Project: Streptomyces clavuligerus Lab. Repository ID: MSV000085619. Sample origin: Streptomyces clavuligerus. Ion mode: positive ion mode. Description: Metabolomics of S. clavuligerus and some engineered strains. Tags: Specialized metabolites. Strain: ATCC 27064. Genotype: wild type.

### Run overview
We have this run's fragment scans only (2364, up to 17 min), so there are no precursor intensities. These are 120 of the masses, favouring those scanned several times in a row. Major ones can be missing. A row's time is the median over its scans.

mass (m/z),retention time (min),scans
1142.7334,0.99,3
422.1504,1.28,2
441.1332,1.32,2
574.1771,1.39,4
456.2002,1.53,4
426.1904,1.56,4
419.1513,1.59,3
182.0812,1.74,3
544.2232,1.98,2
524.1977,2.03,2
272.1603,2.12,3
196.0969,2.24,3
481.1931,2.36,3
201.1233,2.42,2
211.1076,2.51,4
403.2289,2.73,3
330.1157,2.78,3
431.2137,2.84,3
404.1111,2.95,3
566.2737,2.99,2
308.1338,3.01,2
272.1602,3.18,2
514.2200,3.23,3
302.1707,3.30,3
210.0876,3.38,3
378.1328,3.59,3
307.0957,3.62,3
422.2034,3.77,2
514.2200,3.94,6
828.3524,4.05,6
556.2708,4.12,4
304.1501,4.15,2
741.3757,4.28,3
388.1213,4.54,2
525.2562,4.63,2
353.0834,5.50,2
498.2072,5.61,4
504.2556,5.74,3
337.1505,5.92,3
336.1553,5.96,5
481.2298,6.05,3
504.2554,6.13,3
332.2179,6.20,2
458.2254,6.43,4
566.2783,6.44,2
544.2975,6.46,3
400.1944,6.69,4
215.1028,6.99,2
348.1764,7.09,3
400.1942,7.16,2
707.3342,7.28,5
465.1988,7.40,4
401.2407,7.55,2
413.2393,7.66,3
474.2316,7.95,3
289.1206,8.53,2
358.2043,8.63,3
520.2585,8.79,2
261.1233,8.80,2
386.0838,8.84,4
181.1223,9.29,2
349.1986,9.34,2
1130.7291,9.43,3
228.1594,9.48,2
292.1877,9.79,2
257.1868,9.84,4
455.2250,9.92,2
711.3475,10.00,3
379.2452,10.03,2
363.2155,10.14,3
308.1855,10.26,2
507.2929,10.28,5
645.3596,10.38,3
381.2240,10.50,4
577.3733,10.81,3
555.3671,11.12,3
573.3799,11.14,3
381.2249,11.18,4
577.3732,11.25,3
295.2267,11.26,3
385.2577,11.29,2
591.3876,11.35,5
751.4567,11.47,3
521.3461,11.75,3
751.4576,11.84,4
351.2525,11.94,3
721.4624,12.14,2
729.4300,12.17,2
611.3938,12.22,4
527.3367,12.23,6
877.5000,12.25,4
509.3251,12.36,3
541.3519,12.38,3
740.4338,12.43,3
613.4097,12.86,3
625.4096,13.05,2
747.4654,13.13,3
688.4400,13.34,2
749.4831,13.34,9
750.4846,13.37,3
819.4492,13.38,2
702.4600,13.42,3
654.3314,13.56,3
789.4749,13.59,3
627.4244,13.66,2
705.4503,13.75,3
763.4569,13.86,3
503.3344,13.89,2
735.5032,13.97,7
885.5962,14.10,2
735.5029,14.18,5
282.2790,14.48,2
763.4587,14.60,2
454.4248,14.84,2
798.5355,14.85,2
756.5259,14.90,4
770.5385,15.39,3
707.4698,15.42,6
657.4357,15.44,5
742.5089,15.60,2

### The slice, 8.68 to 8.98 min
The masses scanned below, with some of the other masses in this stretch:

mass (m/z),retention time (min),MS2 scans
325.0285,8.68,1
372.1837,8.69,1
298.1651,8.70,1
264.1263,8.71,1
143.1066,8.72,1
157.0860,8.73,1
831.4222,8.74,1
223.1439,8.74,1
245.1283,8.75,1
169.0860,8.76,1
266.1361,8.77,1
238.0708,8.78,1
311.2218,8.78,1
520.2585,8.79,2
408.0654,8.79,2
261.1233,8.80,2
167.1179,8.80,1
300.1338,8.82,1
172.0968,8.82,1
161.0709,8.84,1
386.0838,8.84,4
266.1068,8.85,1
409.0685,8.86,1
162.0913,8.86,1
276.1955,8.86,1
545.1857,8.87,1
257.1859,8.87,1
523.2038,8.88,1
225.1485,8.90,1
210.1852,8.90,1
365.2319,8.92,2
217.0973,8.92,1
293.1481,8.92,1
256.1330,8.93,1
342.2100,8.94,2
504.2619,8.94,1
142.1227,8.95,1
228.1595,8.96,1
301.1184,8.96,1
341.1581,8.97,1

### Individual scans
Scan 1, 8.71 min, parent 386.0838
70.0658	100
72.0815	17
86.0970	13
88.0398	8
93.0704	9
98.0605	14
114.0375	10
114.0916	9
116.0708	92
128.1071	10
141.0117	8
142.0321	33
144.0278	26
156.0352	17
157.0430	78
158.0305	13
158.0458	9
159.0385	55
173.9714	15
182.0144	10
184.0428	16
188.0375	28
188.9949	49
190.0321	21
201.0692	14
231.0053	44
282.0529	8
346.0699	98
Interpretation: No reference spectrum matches. Formula: undetermined. Low-mass fragments fit 128.1071 C7H14NO+, 116.0708 C5H10NO2+, 114.0916 C6H12NO+, 98.0605 C5H8NO+, 93.0704 C7H9+, 88.0398 C3H6NO2+, 86.0970 C5H12N+.

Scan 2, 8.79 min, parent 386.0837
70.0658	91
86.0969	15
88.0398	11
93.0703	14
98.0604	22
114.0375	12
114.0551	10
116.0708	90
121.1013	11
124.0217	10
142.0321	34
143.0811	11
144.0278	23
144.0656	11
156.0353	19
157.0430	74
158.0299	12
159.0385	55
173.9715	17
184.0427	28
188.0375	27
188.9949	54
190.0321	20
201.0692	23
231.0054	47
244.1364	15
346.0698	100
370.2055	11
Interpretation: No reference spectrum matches. Formula: undetermined. Low-mass fragments fit 144.0656 C6H10NO3+, 121.1013 C9H13+, 116.0708 C5H10NO2+, 114.0551 C5H8NO2+, 98.0604 C5H8NO+, 93.0703 C7H9+, 88.0398 C3H6NO2+, 86.0969 C5H12N+.

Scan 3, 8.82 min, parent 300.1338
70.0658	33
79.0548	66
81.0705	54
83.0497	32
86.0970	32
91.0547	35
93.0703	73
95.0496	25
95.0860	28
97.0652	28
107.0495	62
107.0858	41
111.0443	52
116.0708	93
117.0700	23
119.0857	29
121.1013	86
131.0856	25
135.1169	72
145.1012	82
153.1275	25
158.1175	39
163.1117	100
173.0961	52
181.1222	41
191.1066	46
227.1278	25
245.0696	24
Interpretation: Tentative composition C16H18N3O3+. The call may need more than this one scan. Estimated probability 0.57.
Fragment ions: 70.0658 C4H8N+; 79.0548 C6H7+; 81.0705 C6H9+; 83.0497 C5H7O+; 86.0970 C5H12N+; 91.0547 C7H7+; 93.0703 C7H9+; 95.0496 C6H7O+; 95.0860 C7H11+; 97.0652 C6H9O+; 107.0495 C7H7O+; 107.0858 C8H11+; 111.0443 C6H7O2+; 116.0708 C5H10NO2+; 117.0700 C9H9+; 119.0857 C9H11+; 121.1013 C9H13+; 131.0856 C10H11+; 135.1169 C10H15+; 145.1012 C11H13+; 163.1117 C11H15O+; 173.0961 C12H13O+; 191.1066 C12H15O2+

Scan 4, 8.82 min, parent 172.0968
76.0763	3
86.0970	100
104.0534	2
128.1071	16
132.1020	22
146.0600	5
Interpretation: Composition C8H14NO3+; not identified further. Estimated probability 0.99.
Fragment ions: 86.0970 C5H12N+ (C3H2O3 lost); 128.1071 C7H14NO+ (CO2 lost)

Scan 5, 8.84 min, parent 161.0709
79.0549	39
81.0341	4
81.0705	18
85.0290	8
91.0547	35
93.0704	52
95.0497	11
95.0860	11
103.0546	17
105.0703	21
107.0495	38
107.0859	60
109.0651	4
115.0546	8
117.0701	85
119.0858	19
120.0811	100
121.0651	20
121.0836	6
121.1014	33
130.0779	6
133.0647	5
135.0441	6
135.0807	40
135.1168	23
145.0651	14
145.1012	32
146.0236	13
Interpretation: Tentative composition C9H9N2O+. Much of the strong signal is not assigned to this ion.

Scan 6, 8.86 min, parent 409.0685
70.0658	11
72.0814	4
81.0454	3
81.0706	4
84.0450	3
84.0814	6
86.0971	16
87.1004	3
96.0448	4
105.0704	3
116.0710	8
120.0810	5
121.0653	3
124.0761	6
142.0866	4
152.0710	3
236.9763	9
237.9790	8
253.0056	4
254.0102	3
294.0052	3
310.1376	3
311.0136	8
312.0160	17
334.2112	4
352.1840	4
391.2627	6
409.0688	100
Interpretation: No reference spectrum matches. Formula: undetermined. Low-mass fragments fit 152.0710 C8H10NO2+, 142.0866 C7H12NO2+, 124.0761 C7H10NO+, 121.0653 C8H9O+, 120.0810 C8H10N+, 116.0710 C5H10NO2+, 105.0704 C8H9+, 96.0448 C5H6NO+, 84.0450 C4H6NO+. Possible markers: 120.0810 (phenylalanine immonium), 84.0450 (glutamate or glutamine fragment).

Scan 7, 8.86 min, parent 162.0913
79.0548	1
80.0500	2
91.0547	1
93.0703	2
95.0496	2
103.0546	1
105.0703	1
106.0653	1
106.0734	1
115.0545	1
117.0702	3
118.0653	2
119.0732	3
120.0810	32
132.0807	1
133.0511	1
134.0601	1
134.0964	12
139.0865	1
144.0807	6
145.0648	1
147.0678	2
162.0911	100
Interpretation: Composition C10H12NO+; not identified further. Estimated probability 1.00.
Fragment ions: 80.0500 C5H6N+ (C5H6O lost); 91.0547 C7H7+ (C3H5NO lost); 93.0703 C7H9+ (C3H3NO lost); 95.0496 C6H7O+ (C4H5N lost); 117.0702 C9H9+ (CH3NO lost); 118.0653 C8H8N+ (C2H4O lost); 120.0810 C8H10N+ (C2H2O lost); 134.0964 C9H12N+ (CO lost); 144.0807 C10H10N+ (H2O lost); 162.0911 C10H12NO+ precursor

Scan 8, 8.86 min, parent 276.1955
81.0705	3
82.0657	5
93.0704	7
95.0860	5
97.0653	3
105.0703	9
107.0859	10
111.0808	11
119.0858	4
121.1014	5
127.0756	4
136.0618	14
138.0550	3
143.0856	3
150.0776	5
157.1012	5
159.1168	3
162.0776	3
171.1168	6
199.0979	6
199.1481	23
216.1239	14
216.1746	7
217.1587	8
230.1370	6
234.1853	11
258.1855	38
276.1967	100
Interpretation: Tentative composition C17H26NO2+. Estimated probability 0.76.
Fragment ions: 81.0705 C6H9+; 82.0657 C5H8N+; 93.0704 C7H9+; 95.0860 C7H11+; 97.0653 C6H9O+; 105.0703 C8H9+; 107.0859 C8H11+; 111.0808 C7H11O+; 119.0858 C9H11+; 121.1014 C9H13+; 127.0756 C7H11O2+; 138.0550 C7H8NO2+; 143.0856 C11H11+; 157.1012 C12H13+; 159.1168 C12H15+; 171.1168 C13H15+; 199.1481 C15H19+ (C2H7NO2 lost); 216.1746 C15H22N+ (C2H4O2 lost); 217.1587 C15H21O+ (C2H5NO lost); 234.1853 C15H24NO+ (C2H2O lost); 258.1855 C17H24NO+ (H2O lost); 276.1967 C17H26NO2+ precursor
Candidates for C17H25NO2 [M+H]+, with the chance of each: CC(=O)N1CC23C=CC(CC2CC12CCCCCC2)O3: 13%; not listed: 87%

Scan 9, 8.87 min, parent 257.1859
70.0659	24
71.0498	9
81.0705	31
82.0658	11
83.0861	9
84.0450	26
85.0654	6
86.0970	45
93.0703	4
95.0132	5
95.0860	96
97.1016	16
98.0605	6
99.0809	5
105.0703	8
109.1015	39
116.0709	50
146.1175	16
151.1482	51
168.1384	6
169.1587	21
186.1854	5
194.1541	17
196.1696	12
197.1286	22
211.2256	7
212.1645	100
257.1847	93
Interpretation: Tentative composition C13H25N2O3+. Estimated probability 0.59.
Fragment ions: 70.0659 C4H8N+; 71.0498 C4H7O+; 81.0705 C6H9+; 82.0658 C5H8N+; 83.0861 C6H11+; 84.0450 C4H6NO+; 85.0654 C5H9O+; 86.0970 C5H12N+; 93.0703 C7H9+; 95.0132 C5H3O2+; 95.0860 C7H11+; 97.1016 C7H13+; 98.0605 C5H8NO+; 99.0809 C6H11O+; 105.0703 C8H9+; 109.1015 C8H13+; 116.0709 C5H10NO2+; 146.1175 C7H16NO2+; 151.1482 C11H19+; 168.1384 C10H18NO+ (C3H7NO2 lost); 169.1587 C11H21O+ (C2H4N2O2 lost); 186.1854 C11H24NO+ (C2HNO2 lost); 194.1541 C12H20NO+ (CH5NO2 lost); 196.1696 C12H22NO+ (CH3NO2 lost); 197.1286 C10H17N2O2+ (C3H8O lost); 212.1645 C12H22NO2+ (CH3NO lost); 257.1847 C13H25N2O3+ precursor

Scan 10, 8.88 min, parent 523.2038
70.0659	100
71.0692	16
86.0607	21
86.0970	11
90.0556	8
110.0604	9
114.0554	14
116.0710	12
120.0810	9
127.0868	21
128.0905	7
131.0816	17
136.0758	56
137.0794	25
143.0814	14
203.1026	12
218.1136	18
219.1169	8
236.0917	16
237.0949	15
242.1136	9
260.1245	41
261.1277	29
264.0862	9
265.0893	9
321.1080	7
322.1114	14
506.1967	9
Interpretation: Ion C23H31N4O10+, likely [M+H]+ of C23H30N4O10; structure open. Estimated probability 0.88.
Fragment ions: 70.0659 C4H8N+; 86.0607 C4H8NO+; 86.0970 C5H12N+; 90.0556 C3H8NO2+; 110.0604 C6H8NO+; 114.0554 C5H8NO2+; 116.0710 C5H10NO2+; 120.0810 C8H10N+; 127.0868 C6H11N2O+; 131.0816 C5H11N2O2+; 136.0758 C8H10NO+; 143.0814 C6H11N2O2+; 203.1026 C8H15N2O4+; 218.1136 C8H16N3O4+; 236.0917 C12H14NO4+; 242.1136 C10H16N3O4+; 260.1245 C10H18N3O5+; 261.1277 C19H17O+; 264.0862 C13H14NO5+; 321.1080 C15H17N2O6+; 322.1114 C10H18N4O8+•
Candidates for C23H30N4O10 [M+H]+, with the chance of each: O=C(O)CCC(=O)NC(Cc1ccc(O)cc1)C(=O)NCC(=O)N1CCCC1C(=O)NC(CO)C(=O)O (in silico): 18%; not listed: 82%

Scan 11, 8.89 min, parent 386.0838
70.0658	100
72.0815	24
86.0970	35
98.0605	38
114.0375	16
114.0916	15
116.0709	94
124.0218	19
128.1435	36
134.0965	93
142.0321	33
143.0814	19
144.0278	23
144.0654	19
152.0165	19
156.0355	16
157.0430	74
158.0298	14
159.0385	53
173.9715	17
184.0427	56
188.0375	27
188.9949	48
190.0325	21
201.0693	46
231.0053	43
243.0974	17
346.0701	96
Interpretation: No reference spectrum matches. Formula: undetermined. Low-mass fragments fit 144.0654 C6H10NO3+, 143.0814 C6H11N2O2+, 134.0965 C9H12N+, 128.1435 C8H18N+, 116.0709 C5H10NO2+, 114.0916 C6H12NO+, 98.0605 C5H8NO+, 86.0970 C5H12N+. Possible markers: 86.0970 (leucine or isoleucine immonium).

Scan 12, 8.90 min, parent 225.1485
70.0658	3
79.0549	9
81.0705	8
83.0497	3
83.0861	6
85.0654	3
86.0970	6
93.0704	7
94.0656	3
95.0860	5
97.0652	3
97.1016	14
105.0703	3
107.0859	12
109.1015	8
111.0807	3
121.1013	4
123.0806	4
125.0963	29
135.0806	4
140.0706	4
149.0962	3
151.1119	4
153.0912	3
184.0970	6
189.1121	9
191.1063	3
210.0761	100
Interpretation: Tentative composition C13H21O3+. Much of the strong signal is not assigned to this ion.

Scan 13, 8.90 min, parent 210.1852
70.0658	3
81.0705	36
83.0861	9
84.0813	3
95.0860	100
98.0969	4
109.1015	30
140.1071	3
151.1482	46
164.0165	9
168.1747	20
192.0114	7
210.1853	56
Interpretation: Composition C13H24NO+; not identified further. Estimated probability 1.00.
Fragment ions: 81.0705 C6H9+; 83.0861 C6H11+; 95.0860 C7H11+; 98.0969 C6H12N+; 109.1015 C8H13+; 151.1482 C11H19+ (C2H5NO lost); 168.1747 C11H22N+ (C2H2O lost); 210.1853 C13H24NO+ precursor
Candidates for C13H23NO [M+H]+, with the chance of each: N-[(2E,4E)-undeca-2,4-dienyl]acetamide, CCCCCCC=CC=CCNC(C)=O: 18%; not listed: 82%

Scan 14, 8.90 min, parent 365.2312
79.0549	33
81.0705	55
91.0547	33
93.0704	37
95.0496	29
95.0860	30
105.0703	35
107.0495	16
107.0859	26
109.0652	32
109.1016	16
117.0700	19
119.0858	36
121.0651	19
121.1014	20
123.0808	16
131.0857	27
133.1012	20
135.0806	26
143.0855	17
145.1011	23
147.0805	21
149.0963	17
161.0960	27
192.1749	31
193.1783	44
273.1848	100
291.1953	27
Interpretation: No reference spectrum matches. Formula: undetermined. Low-mass fragments fit 149.0963 C10H13O+, 145.1011 C11H13+, 143.0855 C11H11+, 135.0806 C9H11O+, 133.1012 C10H13+, 131.0857 C10H11+, 123.0808 C8H11O+, 121.1014 C9H13+, 121.0651 C8H9O+, 119.0858 C9H11+, 117.0700 C9H9+, 109.1016 C8H13+, 109.0652 C7H9O+, 107.0859 C8H11+, 107.0495 C7H7O+, 105.0703 C8H9+, 95.0860 C7H11+, 95.0496 C6H7O+, 93.0704 C7H9+, 91.0547 C7H7+. Possible markers: 91.0547 (benzyl or tropylium).

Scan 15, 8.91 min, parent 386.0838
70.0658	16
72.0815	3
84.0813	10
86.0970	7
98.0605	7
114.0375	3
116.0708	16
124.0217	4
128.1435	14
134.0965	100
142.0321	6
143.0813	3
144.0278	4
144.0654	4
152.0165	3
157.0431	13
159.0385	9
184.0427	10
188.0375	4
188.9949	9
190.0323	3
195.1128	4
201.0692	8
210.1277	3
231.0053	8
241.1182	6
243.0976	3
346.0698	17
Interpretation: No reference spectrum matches. Tentative formulas, best first: C15H20N3O5S2+, score 0.25. Low-mass fragments fit 134.0965 C9H12N+, 128.1435 C8H18N+, 116.0708 C5H10NO2+, 98.0605 C5H8NO+, 86.0970 C5H12N+, 84.0813 C5H10N+.

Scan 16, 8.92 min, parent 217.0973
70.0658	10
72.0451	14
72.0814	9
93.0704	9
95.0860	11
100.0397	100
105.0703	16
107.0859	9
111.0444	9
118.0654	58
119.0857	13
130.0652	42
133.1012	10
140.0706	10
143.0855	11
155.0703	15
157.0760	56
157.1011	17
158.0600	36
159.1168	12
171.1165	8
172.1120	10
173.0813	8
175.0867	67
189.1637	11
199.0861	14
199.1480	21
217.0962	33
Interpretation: Composition C12H13N2O2+; not identified further. Estimated probability 1.00. Likely class: Indoles and derivatives.
Fragment ions: 70.0658 C4H8N+; 72.0451 C3H6NO+; 93.0704 C7H9+; 100.0397 C4H6NO2+; 105.0703 C8H9+; 107.0859 C8H11+; 111.0444 C6H7O2+; 118.0654 C8H8N+ (C4H5NO2 lost); 119.0857 C9H11+ (C3H2N2O2 lost); 130.0652 C9H8N+ (C3H5NO2 lost); 133.1012 C10H13+ (C2N2O2 lost); 140.0706 C7H10NO2+ (C5H3N lost); 143.0855 C11H11+ (CH2N2O2 lost); 157.0760 C10H9N2+ (C2H4O2 lost); 158.0600 C10H8NO+ (C2H5NO lost); 175.0867 C10H11N2O+ (C2H2O lost); 199.0861 C12H11N2O+ (H2O lost); 217.0962 C12H13N2O2+ precursor

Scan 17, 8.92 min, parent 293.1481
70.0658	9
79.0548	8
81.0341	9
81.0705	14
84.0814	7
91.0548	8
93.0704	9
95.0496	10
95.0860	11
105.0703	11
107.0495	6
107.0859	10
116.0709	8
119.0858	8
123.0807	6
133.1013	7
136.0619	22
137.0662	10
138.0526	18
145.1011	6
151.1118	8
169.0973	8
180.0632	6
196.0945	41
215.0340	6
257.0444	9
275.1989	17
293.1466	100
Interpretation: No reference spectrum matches. Formula: undetermined. Low-mass fragments fit 169.0973 C8H13N2O2+, 151.1118 C10H15O+, 145.1011 C11H13+, 136.0619 C5H6N5+, 133.1013 C10H13+, 123.0807 C8H11O+, 119.0858 C9H11+, 116.0709 C5H10NO2+, 107.0859 C8H11+, 107.0495 C7H7O+, 105.0703 C8H9+, 95.0860 C7H11+, 95.0496 C6H7O+, 93.0704 C7H9+, 91.0548 C7H7+, 84.0814 C5H10N+. Possible markers: 136.0619 (protonated adenine), 91.0548 (benzyl or tropylium), 84.0814 (lysine or pipecolate immonium).

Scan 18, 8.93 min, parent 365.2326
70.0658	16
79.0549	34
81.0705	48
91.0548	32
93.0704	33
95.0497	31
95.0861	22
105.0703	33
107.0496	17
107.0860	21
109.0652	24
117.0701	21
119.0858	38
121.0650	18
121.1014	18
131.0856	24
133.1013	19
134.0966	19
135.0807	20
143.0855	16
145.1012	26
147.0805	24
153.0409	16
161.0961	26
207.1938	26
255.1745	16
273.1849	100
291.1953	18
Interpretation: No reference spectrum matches. Formula: undetermined. Low-mass fragments fit 145.1012 C11H13+, 143.0855 C11H11+, 135.0807 C9H11O+, 134.0966 C9H12N+, 133.1013 C10H13+, 131.0856 C10H11+, 121.1014 C9H13+, 121.0650 C8H9O+, 119.0858 C9H11+, 117.0701 C9H9+, 109.0652 C7H9O+, 107.0860 C8H11+, 107.0496 C7H7O+, 105.0703 C8H9+, 95.0861 C7H11+, 95.0497 C6H7O+, 93.0704 C7H9+, 91.0548 C7H7+. Possible markers: 91.0548 (benzyl or tropylium).

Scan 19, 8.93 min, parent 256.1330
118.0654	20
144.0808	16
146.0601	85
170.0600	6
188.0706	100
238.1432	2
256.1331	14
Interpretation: Composition C16H18NO2+; not identified further. Estimated probability 0.99.
Fragment ions: 118.0654 C8H8N+; 144.0808 C10H10N+; 146.0601 C9H8NO+; 170.0600 C11H8NO+ (C5H10O lost); 188.0706 C11H10NO2+ (C5H8 lost); 256.1331 C16H18NO2+ precursor

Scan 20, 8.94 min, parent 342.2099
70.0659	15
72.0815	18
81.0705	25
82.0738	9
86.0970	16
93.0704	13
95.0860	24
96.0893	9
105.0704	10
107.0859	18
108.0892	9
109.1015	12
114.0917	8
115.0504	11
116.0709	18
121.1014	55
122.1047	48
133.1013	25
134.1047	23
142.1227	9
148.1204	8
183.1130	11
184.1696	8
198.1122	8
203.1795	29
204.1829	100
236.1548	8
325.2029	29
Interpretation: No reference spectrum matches. Formula: undetermined. Low-mass fragments fit 142.1227 C8H16NO+, 133.1013 C10H13+, 121.1014 C9H13+, 116.0709 C5H10NO2+, 115.0504 C4H7N2O2+, 114.0917 C6H12NO+, 109.1015 C8H13+, 107.0859 C8H11+, 105.0704 C8H9+, 95.0860 C7H11+, 93.0704 C7H9+, 86.0970 C5H12N+. Possible markers: 86.0970 (leucine or isoleucine immonium).

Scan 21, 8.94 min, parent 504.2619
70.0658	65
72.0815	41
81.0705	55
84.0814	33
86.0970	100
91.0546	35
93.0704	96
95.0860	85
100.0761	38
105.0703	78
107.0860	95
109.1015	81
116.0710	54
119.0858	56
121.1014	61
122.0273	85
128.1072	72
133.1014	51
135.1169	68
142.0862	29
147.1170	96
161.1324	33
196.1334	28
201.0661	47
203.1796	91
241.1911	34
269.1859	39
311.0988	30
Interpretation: Ion C24H42NO8S+, likely [M+H]+ of C24H41NO8S; structure open. Estimated probability 0.95.
Fragment ions: 70.0658 C4H8N+; 72.0815 C4H10N+; 81.0705 C6H9+; 84.0814 C5H10N+; 86.0970 C5H12N+; 91.0546 C7H7+; 93.0704 C7H9+; 95.0860 C7H11+; 100.0761 C5H10NO+; 105.0703 C8H9+; 107.0860 C8H11+; 109.1015 C8H13+; 116.0710 C5H10NO2+; 119.0858 C9H11+; 121.1014 C9H13+; 122.0273 C3H8NO2S+; 128.1072 C7H14NO+; 133.1014 C10H13+; 135.1169 C10H15+; 142.0862 C7H12NO2+; 147.1170 C11H15+; 161.1324 C12H17+; 196.1334 C11H18NO2+; 203.1796 C15H23+

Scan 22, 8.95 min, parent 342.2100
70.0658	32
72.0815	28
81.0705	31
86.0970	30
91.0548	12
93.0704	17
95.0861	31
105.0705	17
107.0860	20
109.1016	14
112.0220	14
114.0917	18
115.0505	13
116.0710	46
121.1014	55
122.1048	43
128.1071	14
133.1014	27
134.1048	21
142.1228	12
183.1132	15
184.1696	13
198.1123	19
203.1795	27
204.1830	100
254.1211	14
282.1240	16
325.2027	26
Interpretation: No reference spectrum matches. Formula: undetermined. Low-mass fragments fit 142.1228 C8H16NO+, 133.1014 C10H13+, 128.1071 C7H14NO+, 121.1014 C9H13+, 116.0710 C5H10NO2+, 115.0505 C4H7N2O2+, 114.0917 C6H12NO+, 109.1016 C8H13+, 107.0860 C8H11+, 95.0861 C7H11+, 93.0704 C7H9+, 91.0548 C7H7+.

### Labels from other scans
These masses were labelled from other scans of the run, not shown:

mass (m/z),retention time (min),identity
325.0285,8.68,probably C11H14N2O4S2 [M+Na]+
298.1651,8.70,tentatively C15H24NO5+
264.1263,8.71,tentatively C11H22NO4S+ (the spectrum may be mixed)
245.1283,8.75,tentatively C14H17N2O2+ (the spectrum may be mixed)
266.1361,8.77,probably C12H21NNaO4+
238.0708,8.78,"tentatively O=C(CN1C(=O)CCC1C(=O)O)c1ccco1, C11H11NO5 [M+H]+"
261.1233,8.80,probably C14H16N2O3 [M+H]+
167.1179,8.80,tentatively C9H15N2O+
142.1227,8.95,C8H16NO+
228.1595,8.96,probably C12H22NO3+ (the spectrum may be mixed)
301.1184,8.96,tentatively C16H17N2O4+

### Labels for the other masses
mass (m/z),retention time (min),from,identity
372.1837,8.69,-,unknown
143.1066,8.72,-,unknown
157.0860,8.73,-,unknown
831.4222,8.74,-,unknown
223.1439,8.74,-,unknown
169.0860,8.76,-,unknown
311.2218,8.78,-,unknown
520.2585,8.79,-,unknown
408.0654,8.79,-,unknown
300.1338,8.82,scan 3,tentatively C16H18N3O3+
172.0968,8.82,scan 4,C8H14NO3+
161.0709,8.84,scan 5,tentatively C9H9N2O+ (the spectrum may be mixed)
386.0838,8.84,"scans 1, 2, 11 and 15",unknown
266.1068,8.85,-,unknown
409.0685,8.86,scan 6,unknown
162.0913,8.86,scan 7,C10H12NO+
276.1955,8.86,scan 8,tentatively C17H26NO2+
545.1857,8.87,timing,probably [M+Na]+ of the molecule that gives 523.2038 (C23H30N4O10)
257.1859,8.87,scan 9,tentatively C13H25N2O3+
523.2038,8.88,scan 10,probably C23H30N4O10 [M+H]+
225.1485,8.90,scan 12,tentatively C13H21O3+ (the spectrum may be mixed)
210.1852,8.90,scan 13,C13H24NO+
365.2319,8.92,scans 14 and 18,unknown
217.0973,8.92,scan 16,C12H13N2O2+
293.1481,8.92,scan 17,unknown
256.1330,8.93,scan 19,C16H18NO2+
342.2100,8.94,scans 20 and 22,unknown
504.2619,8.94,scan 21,probably C24H41NO8S [M+H]+
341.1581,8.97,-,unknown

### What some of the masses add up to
- At 8.88 min, 2 masses probably come from one molecule, C23H30N4O10: 523.2038 [M+H]+ and 545.1857 [M+Na]+.